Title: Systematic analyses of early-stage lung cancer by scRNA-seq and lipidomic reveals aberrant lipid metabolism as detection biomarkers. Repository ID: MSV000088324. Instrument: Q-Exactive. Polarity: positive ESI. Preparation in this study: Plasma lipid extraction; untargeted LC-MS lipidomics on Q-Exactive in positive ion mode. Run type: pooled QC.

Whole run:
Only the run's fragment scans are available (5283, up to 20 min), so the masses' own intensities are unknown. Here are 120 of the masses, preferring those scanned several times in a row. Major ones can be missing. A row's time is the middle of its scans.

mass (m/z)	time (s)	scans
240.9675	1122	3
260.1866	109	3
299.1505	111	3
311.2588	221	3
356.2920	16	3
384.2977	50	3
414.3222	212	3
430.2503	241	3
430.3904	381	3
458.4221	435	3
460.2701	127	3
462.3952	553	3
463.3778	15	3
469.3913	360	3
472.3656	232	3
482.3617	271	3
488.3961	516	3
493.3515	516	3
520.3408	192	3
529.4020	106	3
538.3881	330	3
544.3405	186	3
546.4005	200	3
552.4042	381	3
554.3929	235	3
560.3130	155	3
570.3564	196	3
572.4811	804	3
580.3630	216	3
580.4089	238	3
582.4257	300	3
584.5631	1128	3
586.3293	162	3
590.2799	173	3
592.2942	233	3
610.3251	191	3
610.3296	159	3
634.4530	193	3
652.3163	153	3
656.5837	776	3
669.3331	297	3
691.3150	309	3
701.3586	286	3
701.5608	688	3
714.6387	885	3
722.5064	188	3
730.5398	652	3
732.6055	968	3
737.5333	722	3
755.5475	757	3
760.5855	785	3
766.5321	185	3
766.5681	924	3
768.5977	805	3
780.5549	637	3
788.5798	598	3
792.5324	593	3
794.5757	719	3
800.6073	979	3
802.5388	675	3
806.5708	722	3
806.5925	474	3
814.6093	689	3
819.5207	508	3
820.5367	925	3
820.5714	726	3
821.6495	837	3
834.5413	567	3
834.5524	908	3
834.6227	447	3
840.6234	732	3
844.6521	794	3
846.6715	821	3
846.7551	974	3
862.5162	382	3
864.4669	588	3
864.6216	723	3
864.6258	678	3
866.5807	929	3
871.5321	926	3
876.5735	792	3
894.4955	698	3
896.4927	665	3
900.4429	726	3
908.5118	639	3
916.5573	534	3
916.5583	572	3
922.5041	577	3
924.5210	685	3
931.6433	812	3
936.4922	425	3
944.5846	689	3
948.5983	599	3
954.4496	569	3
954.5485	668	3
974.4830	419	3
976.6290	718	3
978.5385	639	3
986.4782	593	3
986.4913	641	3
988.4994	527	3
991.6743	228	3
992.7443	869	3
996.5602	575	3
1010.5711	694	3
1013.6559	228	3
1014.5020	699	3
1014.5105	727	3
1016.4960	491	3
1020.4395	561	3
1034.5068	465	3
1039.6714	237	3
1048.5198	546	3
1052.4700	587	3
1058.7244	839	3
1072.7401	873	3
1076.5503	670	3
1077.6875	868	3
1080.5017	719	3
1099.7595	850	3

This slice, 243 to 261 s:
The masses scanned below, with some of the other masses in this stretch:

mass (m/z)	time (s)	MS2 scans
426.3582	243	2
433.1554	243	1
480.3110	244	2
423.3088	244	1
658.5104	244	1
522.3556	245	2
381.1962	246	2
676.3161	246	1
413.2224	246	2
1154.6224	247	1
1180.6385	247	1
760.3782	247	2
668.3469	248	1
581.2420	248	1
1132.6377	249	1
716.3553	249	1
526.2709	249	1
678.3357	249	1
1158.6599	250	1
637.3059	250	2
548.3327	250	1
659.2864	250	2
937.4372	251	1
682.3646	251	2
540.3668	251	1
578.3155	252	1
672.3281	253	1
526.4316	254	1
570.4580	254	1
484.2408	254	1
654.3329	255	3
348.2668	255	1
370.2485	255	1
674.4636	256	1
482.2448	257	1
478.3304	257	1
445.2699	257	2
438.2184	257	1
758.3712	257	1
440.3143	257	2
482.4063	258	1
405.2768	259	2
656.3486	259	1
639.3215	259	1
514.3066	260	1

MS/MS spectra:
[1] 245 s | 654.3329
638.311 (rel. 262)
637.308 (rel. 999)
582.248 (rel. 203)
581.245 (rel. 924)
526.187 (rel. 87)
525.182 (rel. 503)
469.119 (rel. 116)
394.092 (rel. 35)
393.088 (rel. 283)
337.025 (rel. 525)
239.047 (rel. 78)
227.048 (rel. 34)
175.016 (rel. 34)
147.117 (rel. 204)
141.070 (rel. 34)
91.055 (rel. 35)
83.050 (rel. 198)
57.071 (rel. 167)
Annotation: Losses from the precursor: NH3 to 637.308. Assigned ions: 637.308 C33H51O8P2+, 581.245 C29H43O8P2+, 525.182 C25H35O8P2+. Likely formula C33H50O8P2 ([M+NH4]+, ion C33H54NO8P2+). Confidence 0.70.
Chance of each structure for C33H50O8P2 [M+NH4]+:
  CC(C)(C)c1ccc(OP2(=O)OCC3(CO2)COP(=O)(Oc2ccc(C(C)(C)C)cc2C(C)(C)C)OC3)c(C(C)(C)C)c1 (0.51)
  none of these (0.49)

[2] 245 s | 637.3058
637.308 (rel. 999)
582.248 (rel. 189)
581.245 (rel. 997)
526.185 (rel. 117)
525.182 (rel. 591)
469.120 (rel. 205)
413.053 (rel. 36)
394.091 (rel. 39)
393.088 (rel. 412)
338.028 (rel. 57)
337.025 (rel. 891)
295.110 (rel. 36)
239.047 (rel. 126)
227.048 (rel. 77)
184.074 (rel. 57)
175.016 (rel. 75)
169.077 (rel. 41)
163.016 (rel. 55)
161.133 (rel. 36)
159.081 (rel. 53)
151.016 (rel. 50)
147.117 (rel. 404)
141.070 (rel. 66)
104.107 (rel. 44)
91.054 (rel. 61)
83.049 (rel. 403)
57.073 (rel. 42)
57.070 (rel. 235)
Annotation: Elutes with scan 1, and together they fit one molecule, C33H50O8P2, as [M+NH4]+ there and [M+H]+ here. So this ion is probably C33H51O8P2+.

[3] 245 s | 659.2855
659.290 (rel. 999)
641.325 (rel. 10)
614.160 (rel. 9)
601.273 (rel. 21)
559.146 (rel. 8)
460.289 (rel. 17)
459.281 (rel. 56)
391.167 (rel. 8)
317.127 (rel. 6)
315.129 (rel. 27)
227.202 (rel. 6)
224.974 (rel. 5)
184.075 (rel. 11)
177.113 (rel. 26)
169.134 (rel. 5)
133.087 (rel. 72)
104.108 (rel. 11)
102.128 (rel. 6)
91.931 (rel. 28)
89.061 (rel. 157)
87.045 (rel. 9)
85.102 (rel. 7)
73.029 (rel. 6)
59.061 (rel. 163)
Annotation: Comes out with scan 1, and together they fit one molecule, C33H50O8P2, as [M+NH4]+ there and [M+Na]+ here. The ion is then C33H50NaO8P2+.

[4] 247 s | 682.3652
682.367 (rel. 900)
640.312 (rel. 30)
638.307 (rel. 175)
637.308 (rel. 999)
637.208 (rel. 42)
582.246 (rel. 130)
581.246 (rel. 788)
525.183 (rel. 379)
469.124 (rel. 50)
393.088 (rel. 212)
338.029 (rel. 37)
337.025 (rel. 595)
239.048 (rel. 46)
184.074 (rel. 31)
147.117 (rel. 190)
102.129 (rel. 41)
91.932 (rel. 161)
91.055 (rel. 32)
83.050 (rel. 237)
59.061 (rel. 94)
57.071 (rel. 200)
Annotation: Losses from the precursor: C2H7N to 637.308. Low-mass fragments fit 59.061 C2H7N2+, 57.071 C4H9+.

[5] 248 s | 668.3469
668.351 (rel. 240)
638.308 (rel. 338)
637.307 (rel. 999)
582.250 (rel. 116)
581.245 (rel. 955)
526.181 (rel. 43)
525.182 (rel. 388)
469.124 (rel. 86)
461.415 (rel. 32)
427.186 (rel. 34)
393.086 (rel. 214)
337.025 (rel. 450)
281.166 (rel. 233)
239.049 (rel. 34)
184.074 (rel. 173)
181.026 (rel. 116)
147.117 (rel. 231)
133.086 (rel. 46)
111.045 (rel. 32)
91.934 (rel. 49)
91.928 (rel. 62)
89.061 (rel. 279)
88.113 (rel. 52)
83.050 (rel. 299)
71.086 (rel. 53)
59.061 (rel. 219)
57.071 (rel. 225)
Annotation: Losses from the precursor: CH5N to 637.307. Low-mass fragments fit 89.061 C4H9O2+, 88.113 C5H14N+, 71.086 C5H11+, 59.061 C2H7N2+, 57.071 C4H9+. Often a marker: 89.061 (polyethylene glycol unit); isomers are possible.

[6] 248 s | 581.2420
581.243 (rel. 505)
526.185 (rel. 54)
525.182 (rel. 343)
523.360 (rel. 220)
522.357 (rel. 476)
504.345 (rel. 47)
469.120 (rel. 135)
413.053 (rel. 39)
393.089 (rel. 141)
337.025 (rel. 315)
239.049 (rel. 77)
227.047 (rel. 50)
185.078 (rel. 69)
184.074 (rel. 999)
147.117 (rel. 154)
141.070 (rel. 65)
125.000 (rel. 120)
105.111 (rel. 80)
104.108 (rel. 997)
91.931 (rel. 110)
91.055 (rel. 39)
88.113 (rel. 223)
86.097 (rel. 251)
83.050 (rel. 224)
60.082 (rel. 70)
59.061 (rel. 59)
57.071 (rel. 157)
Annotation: Losses from the precursor: C4H8 to 525.182. Low-mass fragments fit 147.117 C11H15+, 104.108 C5H14NO+, 88.113 C5H14N+, 86.097 C5H12N+, 57.071 C4H9+. Often a marker: 104.108 (choline); isomers are possible.

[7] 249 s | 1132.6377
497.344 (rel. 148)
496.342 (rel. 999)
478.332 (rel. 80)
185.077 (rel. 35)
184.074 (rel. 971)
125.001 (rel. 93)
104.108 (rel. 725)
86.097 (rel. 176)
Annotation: Low-mass fragments fit 104.108 C5H14NO+, 86.097 C5H12N+. Often a marker: 104.108 (choline); isomers are possible.

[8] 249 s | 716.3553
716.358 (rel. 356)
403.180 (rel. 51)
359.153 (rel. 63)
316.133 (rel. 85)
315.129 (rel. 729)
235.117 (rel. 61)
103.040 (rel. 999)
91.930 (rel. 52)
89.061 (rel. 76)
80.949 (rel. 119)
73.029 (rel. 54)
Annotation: Low-mass fragments fit 103.040 C4H7O3+, 89.061 C4H9O2+, 73.029 C3H5O2+.

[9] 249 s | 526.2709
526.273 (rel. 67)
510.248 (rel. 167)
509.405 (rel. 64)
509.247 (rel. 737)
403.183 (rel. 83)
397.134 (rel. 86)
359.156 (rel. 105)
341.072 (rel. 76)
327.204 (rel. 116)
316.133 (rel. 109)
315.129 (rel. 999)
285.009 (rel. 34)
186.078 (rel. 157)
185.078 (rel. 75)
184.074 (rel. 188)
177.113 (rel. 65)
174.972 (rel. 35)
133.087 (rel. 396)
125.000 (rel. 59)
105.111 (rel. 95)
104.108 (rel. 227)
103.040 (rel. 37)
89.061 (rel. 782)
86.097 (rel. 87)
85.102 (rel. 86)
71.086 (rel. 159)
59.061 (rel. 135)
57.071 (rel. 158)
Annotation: Losses from the precursor: NH3 to 509.247. Low-mass fragments fit 104.108 C5H14NO+, 89.061 C4H9O2+, 71.086 C5H11+, 59.061 C2H7N2+, 57.071 C4H9+. Often a marker: 104.108 (choline), 89.061 (polyethylene glycol unit); isomers are possible.

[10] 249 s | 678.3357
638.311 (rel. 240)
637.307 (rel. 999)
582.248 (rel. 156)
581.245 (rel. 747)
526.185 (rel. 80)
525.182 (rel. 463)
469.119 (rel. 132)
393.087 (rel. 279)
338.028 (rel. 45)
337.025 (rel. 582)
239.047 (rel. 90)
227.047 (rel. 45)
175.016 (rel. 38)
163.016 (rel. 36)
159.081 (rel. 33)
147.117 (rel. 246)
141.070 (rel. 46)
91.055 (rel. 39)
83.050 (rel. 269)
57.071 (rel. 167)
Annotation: Tentative composition C35H54NO8P2+. Another ion of the same compound would help confirm this. Confidence 0.66.

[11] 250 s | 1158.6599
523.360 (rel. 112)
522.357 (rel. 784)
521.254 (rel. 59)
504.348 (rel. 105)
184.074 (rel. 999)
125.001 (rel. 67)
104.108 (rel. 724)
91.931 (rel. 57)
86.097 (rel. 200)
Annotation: Low-mass fragments fit 104.108 C5H14NO+, 86.097 C5H12N+. Often a marker: 104.108 (choline); isomers are possible.

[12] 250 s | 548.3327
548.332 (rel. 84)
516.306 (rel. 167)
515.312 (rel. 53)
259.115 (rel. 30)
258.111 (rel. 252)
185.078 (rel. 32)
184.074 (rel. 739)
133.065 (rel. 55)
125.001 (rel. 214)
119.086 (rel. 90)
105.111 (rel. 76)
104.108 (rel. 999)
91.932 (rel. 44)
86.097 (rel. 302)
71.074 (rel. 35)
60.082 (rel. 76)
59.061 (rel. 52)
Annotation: Low-mass fragments fit 119.086 C9H11+, 104.108 C5H14NO+, 86.097 C5H12N+, 60.082 C3H10N+, 59.061 C2H7N2+. Often a marker: 104.108 (choline); isomers are possible.

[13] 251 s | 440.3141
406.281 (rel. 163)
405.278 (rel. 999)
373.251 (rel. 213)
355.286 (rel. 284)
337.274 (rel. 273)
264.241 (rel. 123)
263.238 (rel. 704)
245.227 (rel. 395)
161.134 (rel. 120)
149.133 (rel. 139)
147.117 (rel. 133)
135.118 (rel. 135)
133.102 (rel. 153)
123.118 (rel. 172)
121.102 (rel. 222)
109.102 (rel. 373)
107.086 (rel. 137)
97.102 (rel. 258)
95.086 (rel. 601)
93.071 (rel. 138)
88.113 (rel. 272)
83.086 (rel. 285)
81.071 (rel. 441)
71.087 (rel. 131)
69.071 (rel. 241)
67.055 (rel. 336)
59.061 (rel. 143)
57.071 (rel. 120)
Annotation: Losses from the precursor: H2O + NH3 to 405.278. Low-mass fragments fit 109.102 C8H13+, 95.086 C7H11+, 83.086 C6H11+, 81.071 C6H9+, 67.055 C5H7+. Candidate ion formulas, none certain: C21H47NO6P+, score 0.40; C23H42N3O5+, score 0.09.

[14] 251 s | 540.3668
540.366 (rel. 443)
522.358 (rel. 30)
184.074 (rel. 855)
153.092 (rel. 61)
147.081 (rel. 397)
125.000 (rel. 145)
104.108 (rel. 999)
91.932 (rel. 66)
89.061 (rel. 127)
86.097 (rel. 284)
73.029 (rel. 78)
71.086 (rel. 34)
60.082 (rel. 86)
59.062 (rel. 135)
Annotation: A weak lead: LPC 18:0;O, C26H54NO8P, [M+H]+. Confidence 0.77.

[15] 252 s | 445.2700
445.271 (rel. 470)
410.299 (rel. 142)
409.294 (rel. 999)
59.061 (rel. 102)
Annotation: Losses from the precursor: HCl to 409.294. Low-mass fragments fit 59.061 C2H7N2+.

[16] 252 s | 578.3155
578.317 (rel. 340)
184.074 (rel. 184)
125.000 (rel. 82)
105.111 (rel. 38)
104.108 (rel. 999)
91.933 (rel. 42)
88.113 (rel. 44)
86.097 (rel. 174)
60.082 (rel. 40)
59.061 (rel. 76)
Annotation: Low-mass fragments fit 104.108 C5H14NO+, 86.097 C5H12N+, 59.061 C2H7N2+. Often a marker: 104.108 (choline); isomers are possible.

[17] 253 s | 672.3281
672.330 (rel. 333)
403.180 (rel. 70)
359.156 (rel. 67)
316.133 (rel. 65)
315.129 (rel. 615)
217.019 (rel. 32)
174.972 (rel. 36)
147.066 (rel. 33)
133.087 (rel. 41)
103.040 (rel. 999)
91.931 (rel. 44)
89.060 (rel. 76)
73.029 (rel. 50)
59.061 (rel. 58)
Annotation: Low-mass fragments fit 103.040 C4H7O3+, 89.060 C4H9O2+, 73.029 C3H5O2+, 59.061 C2H7N2+.

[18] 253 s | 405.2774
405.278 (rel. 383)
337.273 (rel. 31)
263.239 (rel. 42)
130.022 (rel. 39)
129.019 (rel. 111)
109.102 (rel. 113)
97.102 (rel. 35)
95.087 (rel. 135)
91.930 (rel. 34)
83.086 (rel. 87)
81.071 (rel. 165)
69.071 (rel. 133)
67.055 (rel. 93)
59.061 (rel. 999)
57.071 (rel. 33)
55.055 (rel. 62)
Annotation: Low-mass fragments fit 109.102 C8H13+, 95.087 C7H11+, 81.071 C6H9+, 69.071 C5H9+, 59.061 C2H7N2+. Candidate ion formulas, none certain: C23H37N2O4+, score 0.16.

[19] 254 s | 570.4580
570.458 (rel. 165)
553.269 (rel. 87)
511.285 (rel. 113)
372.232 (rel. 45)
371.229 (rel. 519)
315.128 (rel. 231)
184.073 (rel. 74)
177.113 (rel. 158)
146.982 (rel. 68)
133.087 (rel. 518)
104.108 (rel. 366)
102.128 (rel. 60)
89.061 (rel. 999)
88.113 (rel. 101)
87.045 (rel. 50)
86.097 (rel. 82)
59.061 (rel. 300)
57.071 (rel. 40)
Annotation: Assigned product ions: 371.229 C16H35O9+, 89.061 C4H9O2+. Tentative composition C29H64NO9+. Confidence 0.61.

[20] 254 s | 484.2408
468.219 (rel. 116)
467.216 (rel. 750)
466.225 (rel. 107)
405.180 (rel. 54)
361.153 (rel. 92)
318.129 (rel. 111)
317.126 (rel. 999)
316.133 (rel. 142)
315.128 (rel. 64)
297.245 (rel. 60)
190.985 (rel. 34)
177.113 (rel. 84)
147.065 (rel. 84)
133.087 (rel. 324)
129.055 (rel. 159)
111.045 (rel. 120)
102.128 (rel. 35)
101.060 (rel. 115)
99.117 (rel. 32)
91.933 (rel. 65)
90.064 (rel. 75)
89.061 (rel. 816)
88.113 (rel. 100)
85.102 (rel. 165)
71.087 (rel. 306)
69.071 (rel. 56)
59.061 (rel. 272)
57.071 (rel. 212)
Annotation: Losses from the precursor: NH3 to 467.216. Low-mass fragments fit 89.061 C4H9O2+, 85.102 C6H13+, 71.087 C5H11+, 59.061 C2H7N2+, 57.071 C4H9+. Often a marker: 89.061 (polyethylene glycol unit); isomers are possible. Candidate ion formulas, none certain: C21H34N5O8+, score 0.25.

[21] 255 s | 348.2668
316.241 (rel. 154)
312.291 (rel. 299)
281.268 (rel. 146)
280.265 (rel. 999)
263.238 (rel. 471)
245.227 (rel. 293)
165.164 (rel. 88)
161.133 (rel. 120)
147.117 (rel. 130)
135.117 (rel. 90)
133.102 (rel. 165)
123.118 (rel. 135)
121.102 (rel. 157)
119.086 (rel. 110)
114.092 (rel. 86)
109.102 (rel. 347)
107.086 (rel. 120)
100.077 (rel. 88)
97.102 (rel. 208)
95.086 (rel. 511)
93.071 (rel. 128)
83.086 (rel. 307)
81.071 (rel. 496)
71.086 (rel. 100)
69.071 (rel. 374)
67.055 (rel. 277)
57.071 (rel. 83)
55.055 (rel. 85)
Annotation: Losses from the precursor: CH4O to 316.241, HCl to 312.291. Low-mass fragments fit 109.102 C8H13+, 95.086 C7H11+, 83.086 C6H11+, 81.071 C6H9+, 69.071 C5H9+.

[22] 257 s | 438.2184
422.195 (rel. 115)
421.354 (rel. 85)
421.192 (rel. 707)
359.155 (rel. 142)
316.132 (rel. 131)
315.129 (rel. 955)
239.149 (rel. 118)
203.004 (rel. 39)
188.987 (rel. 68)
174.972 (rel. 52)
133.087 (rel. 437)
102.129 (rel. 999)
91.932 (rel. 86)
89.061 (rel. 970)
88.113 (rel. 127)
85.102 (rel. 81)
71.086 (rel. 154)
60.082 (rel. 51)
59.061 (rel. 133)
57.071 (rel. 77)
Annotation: The ion is C21H38Cl2NO4+. Confidence 0.91.

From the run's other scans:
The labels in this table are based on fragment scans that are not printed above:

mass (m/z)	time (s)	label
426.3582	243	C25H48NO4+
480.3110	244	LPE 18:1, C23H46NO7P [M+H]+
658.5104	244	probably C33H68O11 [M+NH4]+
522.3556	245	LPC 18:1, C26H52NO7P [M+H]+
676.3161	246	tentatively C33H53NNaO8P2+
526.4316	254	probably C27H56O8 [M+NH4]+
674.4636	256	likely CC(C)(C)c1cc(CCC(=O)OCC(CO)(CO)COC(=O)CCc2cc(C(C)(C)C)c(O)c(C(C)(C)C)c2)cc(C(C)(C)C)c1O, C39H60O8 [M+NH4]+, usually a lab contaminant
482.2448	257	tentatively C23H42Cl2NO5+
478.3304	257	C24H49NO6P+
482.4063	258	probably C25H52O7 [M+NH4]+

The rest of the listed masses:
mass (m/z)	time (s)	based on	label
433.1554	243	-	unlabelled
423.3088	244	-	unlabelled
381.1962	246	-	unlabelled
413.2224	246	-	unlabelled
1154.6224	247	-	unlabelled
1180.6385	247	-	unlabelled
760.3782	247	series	probably an ethoxylated polymer, one of a series 44.026 Da apart in neutral mass
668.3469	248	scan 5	unlabelled
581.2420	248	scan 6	unlabelled
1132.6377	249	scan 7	unlabelled
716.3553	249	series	probably an ethoxylated polymer, one of a series 44.026 Da apart in neutral mass
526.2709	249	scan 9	unlabelled
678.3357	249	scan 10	tentatively C35H54NO8P2+
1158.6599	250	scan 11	unlabelled
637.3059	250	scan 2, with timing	probably [M+H]+ of the molecule that gives 654.3329 (C33H50O8P2)
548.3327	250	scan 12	unlabelled
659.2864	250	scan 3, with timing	probably [M+Na]+ of the molecule that gives 654.3329 (C33H50O8P2)
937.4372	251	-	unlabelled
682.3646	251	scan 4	unlabelled
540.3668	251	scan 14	tentatively LPC 18:0;O, C26H54NO8P [M+H]+
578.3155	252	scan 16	unlabelled
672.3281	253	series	probably an ethoxylated polymer, one of a series 44.026 Da apart in neutral mass
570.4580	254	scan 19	tentatively C29H64NO9+
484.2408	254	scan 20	unlabelled
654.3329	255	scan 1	probably C33H50O8P2 [M+NH4]+
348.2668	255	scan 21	unlabelled
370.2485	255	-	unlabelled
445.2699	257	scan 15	unlabelled
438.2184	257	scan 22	C21H38Cl2NO4+
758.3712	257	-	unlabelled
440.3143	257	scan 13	unlabelled
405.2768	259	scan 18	unlabelled
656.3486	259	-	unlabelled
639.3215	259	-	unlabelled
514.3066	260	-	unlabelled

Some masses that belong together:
- At 255 s, 3 masses probably come from one molecule, C33H50O8P2: 654.3329 [M+NH4]+, 637.3059 [M+H]+ and 659.2864 [M+Na]+.